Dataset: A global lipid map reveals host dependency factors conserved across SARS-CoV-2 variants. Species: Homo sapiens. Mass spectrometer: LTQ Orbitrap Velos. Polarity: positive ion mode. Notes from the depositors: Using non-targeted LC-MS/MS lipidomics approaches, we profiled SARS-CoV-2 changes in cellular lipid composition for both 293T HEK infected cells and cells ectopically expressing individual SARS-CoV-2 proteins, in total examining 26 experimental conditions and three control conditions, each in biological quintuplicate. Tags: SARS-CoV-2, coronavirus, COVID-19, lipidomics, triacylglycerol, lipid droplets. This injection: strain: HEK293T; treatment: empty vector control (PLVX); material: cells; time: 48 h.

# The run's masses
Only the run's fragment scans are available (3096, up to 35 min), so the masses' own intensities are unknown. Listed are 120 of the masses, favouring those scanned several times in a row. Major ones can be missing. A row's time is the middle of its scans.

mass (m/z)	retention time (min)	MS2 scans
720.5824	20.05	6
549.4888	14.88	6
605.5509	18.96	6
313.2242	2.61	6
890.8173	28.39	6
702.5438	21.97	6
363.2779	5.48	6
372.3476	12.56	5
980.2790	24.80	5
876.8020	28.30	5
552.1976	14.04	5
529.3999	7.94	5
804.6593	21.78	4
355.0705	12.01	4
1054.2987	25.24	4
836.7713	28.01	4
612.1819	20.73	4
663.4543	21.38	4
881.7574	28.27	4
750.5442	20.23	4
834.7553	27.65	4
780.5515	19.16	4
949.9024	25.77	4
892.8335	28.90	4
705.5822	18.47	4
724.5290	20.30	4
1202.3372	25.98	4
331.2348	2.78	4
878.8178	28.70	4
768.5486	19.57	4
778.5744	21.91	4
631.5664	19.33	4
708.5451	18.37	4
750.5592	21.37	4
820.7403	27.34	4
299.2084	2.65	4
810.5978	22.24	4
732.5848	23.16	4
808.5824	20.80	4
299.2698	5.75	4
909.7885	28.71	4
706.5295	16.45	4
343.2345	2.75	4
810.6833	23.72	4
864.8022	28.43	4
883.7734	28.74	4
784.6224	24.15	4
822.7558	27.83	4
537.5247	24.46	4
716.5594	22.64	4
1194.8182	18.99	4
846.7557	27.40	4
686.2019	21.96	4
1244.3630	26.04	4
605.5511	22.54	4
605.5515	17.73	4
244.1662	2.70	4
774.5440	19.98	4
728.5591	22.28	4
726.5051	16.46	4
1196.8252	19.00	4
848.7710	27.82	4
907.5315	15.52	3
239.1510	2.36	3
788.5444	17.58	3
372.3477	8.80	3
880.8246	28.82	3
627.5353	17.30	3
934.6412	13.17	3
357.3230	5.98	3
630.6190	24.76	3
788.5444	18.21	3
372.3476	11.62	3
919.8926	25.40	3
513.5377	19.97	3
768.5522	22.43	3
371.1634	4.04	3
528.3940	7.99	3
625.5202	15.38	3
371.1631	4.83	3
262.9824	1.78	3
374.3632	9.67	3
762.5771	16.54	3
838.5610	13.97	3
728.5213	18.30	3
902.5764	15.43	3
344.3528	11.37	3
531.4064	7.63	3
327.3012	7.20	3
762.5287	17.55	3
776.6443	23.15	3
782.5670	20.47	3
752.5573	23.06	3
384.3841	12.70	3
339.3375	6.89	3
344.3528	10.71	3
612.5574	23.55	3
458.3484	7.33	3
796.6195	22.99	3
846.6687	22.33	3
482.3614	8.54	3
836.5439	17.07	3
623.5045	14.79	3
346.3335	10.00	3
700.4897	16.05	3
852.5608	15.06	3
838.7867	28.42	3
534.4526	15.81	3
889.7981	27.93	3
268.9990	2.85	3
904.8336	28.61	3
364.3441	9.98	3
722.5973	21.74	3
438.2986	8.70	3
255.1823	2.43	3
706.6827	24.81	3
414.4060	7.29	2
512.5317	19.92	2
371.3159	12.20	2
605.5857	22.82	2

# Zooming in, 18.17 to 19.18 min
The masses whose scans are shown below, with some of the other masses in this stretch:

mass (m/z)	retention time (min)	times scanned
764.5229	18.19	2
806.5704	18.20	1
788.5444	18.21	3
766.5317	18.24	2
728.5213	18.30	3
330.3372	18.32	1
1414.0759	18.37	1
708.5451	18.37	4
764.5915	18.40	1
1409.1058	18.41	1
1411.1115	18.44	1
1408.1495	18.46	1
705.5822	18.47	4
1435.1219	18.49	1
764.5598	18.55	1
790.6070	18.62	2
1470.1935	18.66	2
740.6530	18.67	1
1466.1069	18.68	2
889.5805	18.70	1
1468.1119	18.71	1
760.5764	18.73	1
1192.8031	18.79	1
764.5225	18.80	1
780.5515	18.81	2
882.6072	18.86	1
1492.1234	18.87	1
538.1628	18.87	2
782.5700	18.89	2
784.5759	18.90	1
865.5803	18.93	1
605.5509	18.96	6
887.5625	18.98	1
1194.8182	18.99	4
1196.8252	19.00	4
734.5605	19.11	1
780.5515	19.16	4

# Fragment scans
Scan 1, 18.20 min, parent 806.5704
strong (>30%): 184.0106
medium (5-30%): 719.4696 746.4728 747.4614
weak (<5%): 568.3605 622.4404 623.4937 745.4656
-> Ion formula probably C46H81NO8P+. This scan alone may not settle the call.

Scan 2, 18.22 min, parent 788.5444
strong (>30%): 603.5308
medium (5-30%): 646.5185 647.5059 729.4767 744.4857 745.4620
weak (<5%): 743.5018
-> The ion is C42H79NO10P+.

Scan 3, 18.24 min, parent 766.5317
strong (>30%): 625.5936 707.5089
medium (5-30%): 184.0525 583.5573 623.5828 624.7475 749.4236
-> Ion formula probably C43H75NO8P+. What was isolated is the M+2 isotope of that ion.

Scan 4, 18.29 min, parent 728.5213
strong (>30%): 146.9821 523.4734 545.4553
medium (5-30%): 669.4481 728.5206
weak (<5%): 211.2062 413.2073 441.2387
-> Likely formula C38H76NO8P ([M+Na]+, ion C38H76NNaO8P+). Likely class: Glycerophospholipids.
Annotated peaks:
- 728.5206 = precursor
- 669.4481 = C35H67NaO8P+ (loss of C3H9N)
- 523.4734 = C33H63O4+
- 146.9821 = C2H5NaO4P+

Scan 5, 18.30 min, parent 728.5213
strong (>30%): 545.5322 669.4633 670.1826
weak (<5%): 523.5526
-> The ion is C38H76NNaO8P+. This scan alone may not settle the call. Much of the strong signal is not assigned to this ion.

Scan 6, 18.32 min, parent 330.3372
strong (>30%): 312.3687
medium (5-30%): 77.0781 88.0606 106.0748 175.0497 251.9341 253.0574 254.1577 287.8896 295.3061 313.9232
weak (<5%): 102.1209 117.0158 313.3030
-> Ion formula probably C20H44NO2+. Much of the strong signal is not assigned to this ion.

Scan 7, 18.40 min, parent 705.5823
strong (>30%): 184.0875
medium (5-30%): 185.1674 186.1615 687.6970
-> Ion formula probably C47H77O4+. This scan alone may not settle the call.

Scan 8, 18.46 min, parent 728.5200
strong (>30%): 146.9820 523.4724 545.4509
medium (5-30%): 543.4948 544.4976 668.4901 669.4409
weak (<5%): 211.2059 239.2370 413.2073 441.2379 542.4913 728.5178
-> Likely formula C38H76NO8P ([M+Na]+, ion C38H76NNaO8P+). Likely class: Glycerophospholipids.
Annotated peaks:
- 728.5178 = precursor
- 146.9820 = C2H5NaO4P+

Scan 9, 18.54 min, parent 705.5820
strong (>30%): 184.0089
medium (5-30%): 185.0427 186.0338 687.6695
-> Ion formula probably C47H77O4+. This scan alone may not settle the call. Much of the strong signal is not assigned to this ion.

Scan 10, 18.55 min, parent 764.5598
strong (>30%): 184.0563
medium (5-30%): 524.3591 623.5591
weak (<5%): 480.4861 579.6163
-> Ion formula probably C44H79NO7P+. This scan alone may not settle the call.

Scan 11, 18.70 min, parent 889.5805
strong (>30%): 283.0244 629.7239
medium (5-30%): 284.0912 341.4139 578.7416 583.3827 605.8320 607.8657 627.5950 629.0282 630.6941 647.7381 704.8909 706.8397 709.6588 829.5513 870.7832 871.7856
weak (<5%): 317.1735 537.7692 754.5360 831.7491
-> Ion formula probably C47H86O13P+. This scan alone may not settle the call. Much of the strong signal is not assigned to this ion.

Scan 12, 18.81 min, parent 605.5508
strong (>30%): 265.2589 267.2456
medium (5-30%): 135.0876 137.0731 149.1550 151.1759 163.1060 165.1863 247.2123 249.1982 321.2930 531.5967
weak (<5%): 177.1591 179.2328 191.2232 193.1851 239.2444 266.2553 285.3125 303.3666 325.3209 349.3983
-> Ion formula probably C39H73O4+. This scan alone may not settle the call. Much of the strong signal is not assigned to this ion.

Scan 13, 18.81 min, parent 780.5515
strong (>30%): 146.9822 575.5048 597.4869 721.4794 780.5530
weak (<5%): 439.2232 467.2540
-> Likely formula C42H80NO8P ([M+Na]+, ion C42H80NNaO8P+). Likely class: Glycerophospholipids.
Annotated peaks:
- 780.5530 = precursor
- 721.4794 = C39H71NaO8P+ (loss of C3H9N)
- 575.5048 = C37H67O4+
- 146.9822 = C2H5NaO4P+

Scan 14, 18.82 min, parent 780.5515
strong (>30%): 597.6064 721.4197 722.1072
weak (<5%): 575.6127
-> The ion is C42H80NNaO8P+. This scan alone may not settle the call. Much of the strong signal is not assigned to this ion.

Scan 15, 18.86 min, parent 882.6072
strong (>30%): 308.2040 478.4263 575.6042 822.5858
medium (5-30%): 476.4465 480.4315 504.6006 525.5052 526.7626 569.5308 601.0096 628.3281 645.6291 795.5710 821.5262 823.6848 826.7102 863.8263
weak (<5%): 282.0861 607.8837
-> Ion formula probably C45H89NO13P+. This ion alone may not settle the call.

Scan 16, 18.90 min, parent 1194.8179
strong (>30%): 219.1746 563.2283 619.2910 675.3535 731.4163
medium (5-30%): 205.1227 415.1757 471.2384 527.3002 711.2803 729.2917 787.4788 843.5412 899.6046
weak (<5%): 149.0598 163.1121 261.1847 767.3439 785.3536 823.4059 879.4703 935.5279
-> Ion formula probably C73H112NO12+.
Annotated peaks:
- 899.6046 = C56H83O9+
- 843.5412 = C52H75O9+
- 787.4788 = C48H67O9+
- 731.4163 = C44H59O9+
- 729.2917 = C41H45O12+
- 675.3535 = C40H51O9+
- 471.2384 = C27H35O7+
- 415.1757 = C23H27O7+
- 219.1746 = C15H23O+
- 205.1227 = C13H17O2+

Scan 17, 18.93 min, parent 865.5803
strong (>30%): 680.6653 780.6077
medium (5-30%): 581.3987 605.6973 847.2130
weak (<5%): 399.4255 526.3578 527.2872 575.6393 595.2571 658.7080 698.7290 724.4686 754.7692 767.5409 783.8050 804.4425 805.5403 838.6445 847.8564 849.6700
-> Ion formula probably C45H86O13P+. This ion alone may not settle the call. Much of the strong signal is not assigned to this ion.

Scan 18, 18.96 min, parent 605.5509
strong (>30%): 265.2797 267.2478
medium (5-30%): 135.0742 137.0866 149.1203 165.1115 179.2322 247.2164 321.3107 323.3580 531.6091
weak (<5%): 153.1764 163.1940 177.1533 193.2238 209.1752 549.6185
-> Ion formula probably C39H73O4+. This scan alone may not settle the call. Much of the strong signal is not assigned to this ion.

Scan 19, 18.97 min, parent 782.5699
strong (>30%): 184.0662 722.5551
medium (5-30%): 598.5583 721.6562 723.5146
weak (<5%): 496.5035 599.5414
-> Ion formula probably C44H81NO8P+. This scan alone may not settle the call.

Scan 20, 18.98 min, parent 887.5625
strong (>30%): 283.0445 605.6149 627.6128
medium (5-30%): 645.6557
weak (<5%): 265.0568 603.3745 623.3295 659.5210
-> Likely formula C45H85O13P ([M+Na]+, ion C45H85NaO13P+). This scan alone may not settle the call.
Annotated peaks:
- 283.0445 = C12H11O8+

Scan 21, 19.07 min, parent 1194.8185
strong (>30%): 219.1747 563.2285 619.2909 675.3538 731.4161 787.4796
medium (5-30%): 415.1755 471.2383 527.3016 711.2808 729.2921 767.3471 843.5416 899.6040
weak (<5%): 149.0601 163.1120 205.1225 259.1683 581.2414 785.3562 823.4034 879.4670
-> Ion formula probably C73H112NO12+.
Annotated peaks:
- 899.6040 = C56H83O9+
- 843.5416 = C52H75O9+
- 787.4796 = C48H67O9+
- 731.4161 = C44H59O9+
- 729.2921 = C41H45O12+
- 675.3538 = C40H51O9+
- 471.2383 = C27H35O7+
- 415.1755 = C23H27O7+
- 219.1747 = C15H23O+

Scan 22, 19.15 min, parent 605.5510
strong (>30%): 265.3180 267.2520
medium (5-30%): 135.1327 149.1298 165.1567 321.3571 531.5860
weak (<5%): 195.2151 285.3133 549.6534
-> Ion formula probably C39H73O4+. This scan alone may not settle the call. Much of the strong signal is not assigned to this ion.

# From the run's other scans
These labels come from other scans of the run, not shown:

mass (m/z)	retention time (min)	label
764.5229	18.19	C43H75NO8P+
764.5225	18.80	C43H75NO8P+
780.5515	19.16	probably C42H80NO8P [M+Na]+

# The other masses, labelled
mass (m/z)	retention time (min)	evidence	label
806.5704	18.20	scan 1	tentatively C46H81NO8P+
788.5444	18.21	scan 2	probably C42H79NO10P+
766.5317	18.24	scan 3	perhaps an isotope peak of C43H75NO8P+
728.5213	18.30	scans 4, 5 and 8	probably C38H76NO8P [M+Na]+
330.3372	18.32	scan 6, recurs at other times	tentatively C20H44NO2+ (the spectrum may be mixed) (perhaps background, or a peak's tail)
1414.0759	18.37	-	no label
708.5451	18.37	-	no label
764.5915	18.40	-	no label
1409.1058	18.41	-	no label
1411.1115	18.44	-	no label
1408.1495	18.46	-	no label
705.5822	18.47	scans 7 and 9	tentatively C47H77O4+
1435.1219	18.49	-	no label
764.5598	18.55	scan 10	tentatively C44H79NO7P+
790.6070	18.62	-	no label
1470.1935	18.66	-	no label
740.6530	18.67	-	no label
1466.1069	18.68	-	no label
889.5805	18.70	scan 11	tentatively C47H86O13P+ (the spectrum may be mixed)
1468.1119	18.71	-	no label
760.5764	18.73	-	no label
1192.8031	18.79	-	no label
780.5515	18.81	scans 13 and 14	probably C42H80NO8P [M+Na]+
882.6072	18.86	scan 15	tentatively C45H89NO13P+
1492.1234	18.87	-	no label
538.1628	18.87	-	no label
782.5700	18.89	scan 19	tentatively C44H81NO8P+
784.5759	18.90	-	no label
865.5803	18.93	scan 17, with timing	probably [M+H]+ of the molecule that gives 887.5625 (C45H85O13P)
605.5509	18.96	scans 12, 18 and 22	tentatively C39H73O4+ (the spectrum may be mixed)
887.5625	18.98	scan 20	probably C45H85O13P [M+Na]+
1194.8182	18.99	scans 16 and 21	tentatively C73H112NO12+
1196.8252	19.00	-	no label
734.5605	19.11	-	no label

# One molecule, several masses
- At 18.98 min, 2 masses probably come from one molecule, C45H85O13P: 887.5625 [M+Na]+ and 865.5803 [M+H]+.